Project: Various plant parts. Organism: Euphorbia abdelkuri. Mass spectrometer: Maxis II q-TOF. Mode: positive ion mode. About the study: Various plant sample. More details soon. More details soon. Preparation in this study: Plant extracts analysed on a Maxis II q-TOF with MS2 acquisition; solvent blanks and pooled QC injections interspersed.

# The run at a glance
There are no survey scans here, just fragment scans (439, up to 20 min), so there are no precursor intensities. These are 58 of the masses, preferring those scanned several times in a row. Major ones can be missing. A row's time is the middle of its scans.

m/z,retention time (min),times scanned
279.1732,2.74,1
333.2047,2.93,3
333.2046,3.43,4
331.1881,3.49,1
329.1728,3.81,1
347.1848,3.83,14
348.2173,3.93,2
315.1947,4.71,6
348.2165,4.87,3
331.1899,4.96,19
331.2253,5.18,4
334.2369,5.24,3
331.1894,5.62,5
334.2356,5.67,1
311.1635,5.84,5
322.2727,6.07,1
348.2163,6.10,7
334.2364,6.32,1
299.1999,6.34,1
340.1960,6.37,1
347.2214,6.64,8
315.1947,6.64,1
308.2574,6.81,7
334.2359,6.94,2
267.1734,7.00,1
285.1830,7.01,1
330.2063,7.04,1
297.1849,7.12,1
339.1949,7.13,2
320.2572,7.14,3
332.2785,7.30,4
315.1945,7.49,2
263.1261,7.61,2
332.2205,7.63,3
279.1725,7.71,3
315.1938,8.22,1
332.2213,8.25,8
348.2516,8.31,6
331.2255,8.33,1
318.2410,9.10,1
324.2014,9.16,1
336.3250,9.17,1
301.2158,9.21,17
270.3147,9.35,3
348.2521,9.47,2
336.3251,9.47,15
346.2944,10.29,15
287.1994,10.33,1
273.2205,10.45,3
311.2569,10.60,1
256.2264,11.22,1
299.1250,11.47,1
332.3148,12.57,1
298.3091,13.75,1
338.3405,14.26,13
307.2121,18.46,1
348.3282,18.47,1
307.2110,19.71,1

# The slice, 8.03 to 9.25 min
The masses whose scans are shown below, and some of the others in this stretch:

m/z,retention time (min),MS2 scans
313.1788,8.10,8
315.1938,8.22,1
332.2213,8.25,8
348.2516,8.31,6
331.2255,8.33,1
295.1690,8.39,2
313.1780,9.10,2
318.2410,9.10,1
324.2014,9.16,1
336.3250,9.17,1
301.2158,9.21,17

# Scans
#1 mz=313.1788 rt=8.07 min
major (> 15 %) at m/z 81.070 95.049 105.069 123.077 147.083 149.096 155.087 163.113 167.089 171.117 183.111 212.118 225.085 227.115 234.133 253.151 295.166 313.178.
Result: Best ion formula, uncertain: C20H25O3+. Much of the strong signal is not assigned to this ion.

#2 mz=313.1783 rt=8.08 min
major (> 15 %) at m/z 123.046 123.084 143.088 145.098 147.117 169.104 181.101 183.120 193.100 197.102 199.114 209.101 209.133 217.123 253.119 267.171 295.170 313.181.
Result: Best ion formula, uncertain: C20H25O3+. Much of the strong signal is not assigned to this ion.

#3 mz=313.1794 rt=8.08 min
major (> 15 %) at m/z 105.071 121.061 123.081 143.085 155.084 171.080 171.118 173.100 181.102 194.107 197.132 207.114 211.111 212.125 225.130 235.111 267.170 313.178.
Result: Best ion formula, uncertain: C20H25O3+.
Peaks: 313.178: C20H25O3+ precursor; 235.111: C17H15O+; 211.111: C15H15O+ loss of C5H10O2; 207.114: C16H15+ loss of C4H10O3; 197.132: C15H17+ loss of C5H8O3; 181.102: C14H13+ loss of C6H12O3; 171.118: C13H15+ loss of C7H10O3; 171.080: C12H11O+ loss of C8H14O2; 155.084: C12H11+ loss of C8H14O3; 143.085: C11H11+ loss of C9H14O3; 123.081: C8H11O+ loss of C12H14O2; 105.071: C8H9+

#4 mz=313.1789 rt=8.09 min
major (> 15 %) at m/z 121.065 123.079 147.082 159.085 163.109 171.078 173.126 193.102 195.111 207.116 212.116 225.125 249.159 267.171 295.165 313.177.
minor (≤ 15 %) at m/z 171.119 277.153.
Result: Best ion formula, uncertain: C20H25O3+. This scan alone may not settle the call.

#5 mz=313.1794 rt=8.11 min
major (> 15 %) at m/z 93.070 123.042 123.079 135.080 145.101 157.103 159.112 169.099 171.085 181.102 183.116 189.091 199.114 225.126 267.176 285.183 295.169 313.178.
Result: Ion formula C20H25O3+; adduct and structure open. This scan alone may not settle the call.
Peaks: 313.178: C20H25O3+ precursor; 295.169: C20H23O2+ loss of H2O; 285.183: C19H25O2+ loss of CO; 267.176: C19H23O+ loss of CH2O2; 225.126: C16H17O+ loss of C4H8O2; 199.114: C14H15O+ loss of C6H10O2; 189.091: C12H13O2+ loss of C8H12O; 183.116: C14H15+ loss of C6H10O3; 181.102: C14H13+ loss of C6H12O3; 169.099: C13H13+ loss of C7H12O3; 145.101: C11H13+ loss of C9H12O3; 135.080: C9H11O+ loss of C11H14O2; 123.079: C8H11O+ loss of C12H14O2; 123.042: C7H7O2+ loss of C13H18O; 93.070: C7H9+

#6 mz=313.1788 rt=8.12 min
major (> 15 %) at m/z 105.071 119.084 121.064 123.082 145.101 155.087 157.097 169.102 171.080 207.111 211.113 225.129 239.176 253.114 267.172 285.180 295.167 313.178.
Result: Best ion formula, uncertain: C20H25O3+.
Peaks: 313.178: C20H25O3+ precursor; 295.167: C20H23O2+ loss of H2O; 267.172: C19H23O+ loss of CH2O2; 239.176: C18H23+ loss of C2H2O3; 225.129: C16H17O+ loss of C4H8O2; 211.113: C15H15O+ loss of C5H10O2; 171.080: C12H11O+ loss of C8H14O2; 169.102: C13H13+ loss of C7H12O3; 155.087: C12H11+ loss of C8H14O3; 145.101: C11H13+ loss of C9H12O3; 123.082: C8H11O+ loss of C12H14O2; 121.064: C8H9O+ loss of C12H16O2; 119.084: C9H11+ loss of C11H14O3; 105.071: C8H9+

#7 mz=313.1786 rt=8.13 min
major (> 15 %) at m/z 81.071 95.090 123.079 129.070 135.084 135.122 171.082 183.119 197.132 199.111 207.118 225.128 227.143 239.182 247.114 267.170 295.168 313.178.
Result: Ion formula C20H25O3+; adduct and structure open.
Peaks: 313.178: C20H25O3+ precursor; 295.168: C20H23O2+ loss of H2O; 247.114: C18H15O+; 227.143: C16H19O+ loss of C4H6O2; 225.128: C16H17O+ loss of C4H8O2; 207.118: C16H15+ loss of C4H10O3; 199.111: C14H15O+ loss of C6H10O2; 197.132: C15H17+ loss of C5H8O3; 171.082: C12H11O+ loss of C8H14O2; 129.070: C10H9+ loss of C10H16O3; 123.079: C8H11O+ loss of C12H14O2; 81.071: C6H9+

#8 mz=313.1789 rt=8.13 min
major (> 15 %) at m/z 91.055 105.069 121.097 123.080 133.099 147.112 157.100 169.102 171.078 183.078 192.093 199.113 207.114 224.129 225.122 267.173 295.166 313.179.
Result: Ion formula C20H25O3+; adduct and structure open.

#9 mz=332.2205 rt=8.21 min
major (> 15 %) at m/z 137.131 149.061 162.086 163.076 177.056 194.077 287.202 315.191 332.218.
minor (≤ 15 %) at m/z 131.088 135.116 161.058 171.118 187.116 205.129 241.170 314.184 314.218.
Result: Ion formula C20H30NO3+; adduct and structure open.
Peaks: 332.218: C20H30NO3+ precursor; 315.191: C20H27O3+ loss of NH3; 287.202: C19H27O2+ loss of CH3NO; 171.118: C13H15+ loss of C7H15NO3; 163.076: C10H11O2+ loss of C10H19NO; 161.058: C10H9O2+ loss of C10H21NO; 149.061: C9H9O2+ loss of C11H21NO; 137.131: C10H17+ loss of C10H13NO3; 135.116: C10H15+ loss of C10H15NO3

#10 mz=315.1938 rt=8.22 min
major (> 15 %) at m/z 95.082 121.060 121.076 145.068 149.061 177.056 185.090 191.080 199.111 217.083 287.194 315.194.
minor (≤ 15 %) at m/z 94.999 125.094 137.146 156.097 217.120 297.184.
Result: Best ion formula, uncertain: C20H27O3+.

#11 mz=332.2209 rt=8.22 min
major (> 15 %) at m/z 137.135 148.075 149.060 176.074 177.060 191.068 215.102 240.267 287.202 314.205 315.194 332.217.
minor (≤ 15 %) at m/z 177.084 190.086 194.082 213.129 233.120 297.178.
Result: Best ion formula, uncertain: C20H30NO3+.
Peaks: 315.194: C20H27O3+ loss of NH3; 287.202: C19H27O2+ loss of CH3NO; 213.129: C15H17O+ loss of C5H13NO2; 194.082: C10H12NO3+ loss of C10H18; 191.068: C11H11O3+ loss of C9H19N; 190.086: C11H12NO2+ loss of C9H18O; 149.060: C9H9O2+ loss of C11H21NO; 148.075: C9H10NO+ loss of C11H20O2

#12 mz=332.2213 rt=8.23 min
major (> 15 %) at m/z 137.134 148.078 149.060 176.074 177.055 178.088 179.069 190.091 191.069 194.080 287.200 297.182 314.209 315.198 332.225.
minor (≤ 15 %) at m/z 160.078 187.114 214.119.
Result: Best ion formula, uncertain: C20H30NO3+. This scan alone may not settle the call.
Peaks: 332.225: C20H30NO3+ precursor; 315.198: C20H27O3+ loss of NH3; 314.209: C20H28NO2+ loss of H2O; 297.182: C20H25O2+ loss of H2O + NH3; 287.200: C19H27O2+ loss of CH3NO; 194.080: C10H12NO3+ loss of C10H18; 191.069: C11H11O3+ loss of C9H19N; 179.069: C10H11O3+ loss of C10H19N; 177.055: C10H9O3+ loss of C10H21N; 149.060: C9H9O2+ loss of C11H21NO; 137.134: C10H17+ loss of C10H13NO3

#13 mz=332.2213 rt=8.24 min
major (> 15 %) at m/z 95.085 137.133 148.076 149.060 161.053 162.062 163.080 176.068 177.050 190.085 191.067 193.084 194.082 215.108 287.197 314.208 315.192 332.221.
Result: Best ion formula, uncertain: C20H30NO3+.
Peaks: 332.221: C20H30NO3+ precursor; 315.192: C20H27O3+ loss of NH3; 314.208: C20H28NO2+ loss of H2O; 287.197: C19H27O2+ loss of CH3NO; 215.108: C14H15O2+ loss of C6H15NO; 194.082: C10H12NO3+ loss of C10H18; 193.084: C11H13O3+ loss of C9H17N; 190.085: C11H12NO2+ loss of C9H18O; 176.068: C10H10NO2+ loss of C10H20O; 149.060: C9H9O2+ loss of C11H21NO; 148.076: C9H10NO+ loss of C11H20O2; 137.133: C10H17+ loss of C10H13NO3; 95.085: C7H11+

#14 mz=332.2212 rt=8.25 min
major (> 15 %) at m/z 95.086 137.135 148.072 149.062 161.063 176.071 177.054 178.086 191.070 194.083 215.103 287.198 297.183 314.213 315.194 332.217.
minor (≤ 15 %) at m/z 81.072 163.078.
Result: Precursor loses NH3 to 315.194, H2O to 314.213, H2O + NH3 to 297.183, CH3NO to 287.198. Small ions: 95.086 C7H11+.

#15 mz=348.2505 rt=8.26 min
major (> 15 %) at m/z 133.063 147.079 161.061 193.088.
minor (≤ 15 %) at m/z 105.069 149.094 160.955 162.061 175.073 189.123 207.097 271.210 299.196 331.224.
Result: Ion C21H34NO3+, likely [M+NH4]+ of C21H30O3; structure open.
Peaks: 331.224: C21H31O3+ loss of NH3; 193.088: C11H13O3+ loss of C10H21N; 161.061: C10H9O2+ loss of C11H25NO; 147.079: C10H11O+; 133.063: C9H9O+; 105.069: C8H9+

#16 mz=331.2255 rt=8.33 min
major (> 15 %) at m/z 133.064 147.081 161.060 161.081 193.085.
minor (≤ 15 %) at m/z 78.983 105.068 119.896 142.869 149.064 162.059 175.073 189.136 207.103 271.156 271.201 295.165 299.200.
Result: Elutes with scan 15, and the two masses fit one molecule, C21H30O3, as [M+NH4]+ there and [M+H]+ here. So this ion is probably C21H31O3+.
Peaks: 299.200: C20H27O2+ loss of CH4O; 207.103: C12H15O3+ loss of C9H16; 193.085: C11H13O3+ loss of C10H18; 161.060: C10H9O2+ loss of C11H22O; 147.081: C10H11O+ loss of C11H20O2; 133.064: C9H9O+ loss of C12H22O2

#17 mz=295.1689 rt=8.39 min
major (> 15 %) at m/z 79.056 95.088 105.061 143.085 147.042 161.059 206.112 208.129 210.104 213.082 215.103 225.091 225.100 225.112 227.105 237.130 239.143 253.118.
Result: Precursor loses C5H8 to 227.105. Small ions: 79.056 C6H7+. Tentative formulas, best first: C15H24ClN4+ 0.09.

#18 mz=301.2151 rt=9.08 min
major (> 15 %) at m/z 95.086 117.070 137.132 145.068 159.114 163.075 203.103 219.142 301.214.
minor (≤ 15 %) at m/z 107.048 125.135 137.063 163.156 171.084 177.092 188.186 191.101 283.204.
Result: Ion C20H29O2+, likely [M+H]+ of C20H28O2; structure open.
Peaks: 301.214: C20H29O2+ precursor; 283.204: C20H27O+ loss of H2O; 177.092: C11H13O2+ loss of C9H16; 163.075: C10H11O2+ loss of C10H18; 137.132: C10H17+ loss of C10H12O2; 117.070: C9H9+ loss of C11H20O2; 107.048: C7H7O+ loss of C13H22O; 95.086: C7H11+

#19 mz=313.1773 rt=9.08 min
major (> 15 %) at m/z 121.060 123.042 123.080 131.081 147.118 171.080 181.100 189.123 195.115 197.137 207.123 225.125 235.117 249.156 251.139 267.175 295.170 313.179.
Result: Best ion formula, uncertain: C20H25O3+.

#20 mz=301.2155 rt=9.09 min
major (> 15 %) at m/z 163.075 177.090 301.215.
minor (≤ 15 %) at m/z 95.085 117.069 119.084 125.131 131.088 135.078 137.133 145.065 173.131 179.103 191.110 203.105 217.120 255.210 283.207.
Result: Best ion formula, uncertain: C20H29O2+.
Peaks: 301.215: C20H29O2+ precursor; 283.207: C20H27O+ loss of H2O; 255.210: C19H27+ loss of CH2O2; 217.120: C14H17O2+ loss of C6H12; 203.105: C13H15O2+ loss of C7H14; 177.090: C11H13O2+ loss of C9H16; 173.131: C13H17+ loss of C7H12O2; 163.075: C10H11O2+ loss of C10H18; 145.065: C10H9O+ loss of C10H20O; 137.133: C10H17+ loss of C10H12O2; 125.131: C9H17+ loss of C11H12O2; 119.084: C9H11+ loss of C11H18O2; 117.069: C9H9+ loss of C11H20O2; 95.085: C7H11+

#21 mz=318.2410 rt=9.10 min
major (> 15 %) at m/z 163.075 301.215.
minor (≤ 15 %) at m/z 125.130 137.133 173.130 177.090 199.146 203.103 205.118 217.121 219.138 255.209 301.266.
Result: Ion formula C20H32NO2+; adduct and structure open.
Peaks: 301.215: C20H29O2+ loss of NH3; 255.209: C19H27+ loss of CH5NO2; 219.138: C14H19O2+ loss of C6H13N; 217.121: C14H17O2+ loss of C6H15N; 177.090: C11H13O2+ loss of C9H19N; 163.075: C10H11O2+ loss of C10H21N; 137.133: C10H17+ loss of C10H15NO2; 125.130: C9H17+ loss of C11H15NO2

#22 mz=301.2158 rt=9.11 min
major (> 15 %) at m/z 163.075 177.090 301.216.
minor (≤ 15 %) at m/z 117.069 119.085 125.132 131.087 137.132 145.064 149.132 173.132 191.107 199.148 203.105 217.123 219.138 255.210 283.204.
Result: Best ion formula, uncertain: C20H29O2+.
Peaks: 301.216: C20H29O2+ precursor; 283.204: C20H27O+ loss of H2O; 255.210: C19H27+ loss of CH2O2; 219.138: C14H19O2+ loss of C6H10; 217.123: C14H17O2+ loss of C6H12; 203.105: C13H15O2+ loss of C7H14; 199.148: C15H19+ loss of C5H10O2; 191.107: C12H15O2+ loss of C8H14; 177.090: C11H13O2+ loss of C9H16; 173.132: C13H17+ loss of C7H12O2; 163.075: C10H11O2+ loss of C10H18; 149.132: C11H17+ loss of C9H12O2; 145.064: C10H9O+ loss of C10H20O; 137.132: C10H17+ loss of C10H12O2; 131.087: C10H11+ loss of C10H18O2; 125.132: C9H17+ loss of C11H12O2; 119.085: C9H11+ loss of C11H18O2; 117.069: C9H9+ loss of C11H20O2

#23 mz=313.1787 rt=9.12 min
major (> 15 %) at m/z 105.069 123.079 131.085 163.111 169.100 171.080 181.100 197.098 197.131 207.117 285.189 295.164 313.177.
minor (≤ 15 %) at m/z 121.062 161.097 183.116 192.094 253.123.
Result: Ion formula C20H25O3+; adduct and structure open.
Peaks: 313.177: C20H25O3+ precursor; 253.123: C17H17O2+ loss of C3H8O; 207.117: C16H15+ loss of C4H10O3; 197.131: C15H17+ loss of C5H8O3; 197.098: C14H13O+ loss of C6H12O2; 183.116: C14H15+ loss of C6H10O3; 181.100: C14H13+ loss of C6H12O3; 171.080: C12H11O+ loss of C8H14O2; 169.100: C13H13+ loss of C7H12O3; 163.111: C11H15O+ loss of C9H10O2; 161.097: C11H13O+ loss of C9H12O2; 131.085: C10H11+ loss of C10H14O3; 123.079: C8H11O+ loss of C12H14O2; 105.069: C8H9+

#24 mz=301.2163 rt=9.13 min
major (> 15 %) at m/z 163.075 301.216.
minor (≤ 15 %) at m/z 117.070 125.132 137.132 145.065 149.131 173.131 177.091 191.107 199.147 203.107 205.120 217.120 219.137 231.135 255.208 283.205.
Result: Best ion formula, uncertain: C20H29O2+.
Peaks: 301.216: C20H29O2+ precursor; 283.205: C20H27O+ loss of H2O; 255.208: C19H27+ loss of CH2O2; 231.135: C15H19O2+ loss of C5H10; 219.137: C14H19O2+ loss of C6H10; 217.120: C14H17O2+ loss of C6H12; 205.120: C13H17O2+ loss of C7H12; 203.107: C13H15O2+ loss of C7H14; 199.147: C15H19+ loss of C5H10O2; 191.107: C12H15O2+ loss of C8H14; 177.091: C11H13O2+ loss of C9H16; 173.131: C13H17+ loss of C7H12O2; 163.075: C10H11O2+ loss of C10H18; 149.131: C11H17+ loss of C9H12O2; 145.065: C10H9O+ loss of C10H20O; 137.132: C10H17+ loss of C10H12O2; 125.132: C9H17+ loss of C11H12O2; 117.070: C9H9+ loss of C11H20O2

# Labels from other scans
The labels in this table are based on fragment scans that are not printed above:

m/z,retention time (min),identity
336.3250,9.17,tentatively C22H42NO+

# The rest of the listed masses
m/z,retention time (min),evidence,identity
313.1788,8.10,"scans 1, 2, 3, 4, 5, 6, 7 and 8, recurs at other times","tentatively C20H25O3+ (the spectrum may be mixed) (perhaps background, or a peak's tail)"
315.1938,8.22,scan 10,tentatively C20H27O3+
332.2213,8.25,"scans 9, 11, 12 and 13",C20H30NO3+
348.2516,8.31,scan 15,probably C21H30O3 [M+NH4]+
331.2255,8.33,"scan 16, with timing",probably [M+H]+ of the molecule that gives 348.2516 (C21H30O3)
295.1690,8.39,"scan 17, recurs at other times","unlabelled (perhaps background, or a peak's tail)"
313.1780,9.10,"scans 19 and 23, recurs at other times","tentatively C20H25O3+ (perhaps background, or a peak's tail)"
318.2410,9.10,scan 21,C20H32NO2+
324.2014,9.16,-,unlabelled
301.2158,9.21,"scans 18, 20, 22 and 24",probably C20H28O2 [M+H]+

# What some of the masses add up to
- At 8.31 min, 2 masses probably come from one molecule, C21H30O3: 348.2516 [M+NH4]+ and 331.2255 [M+H]+.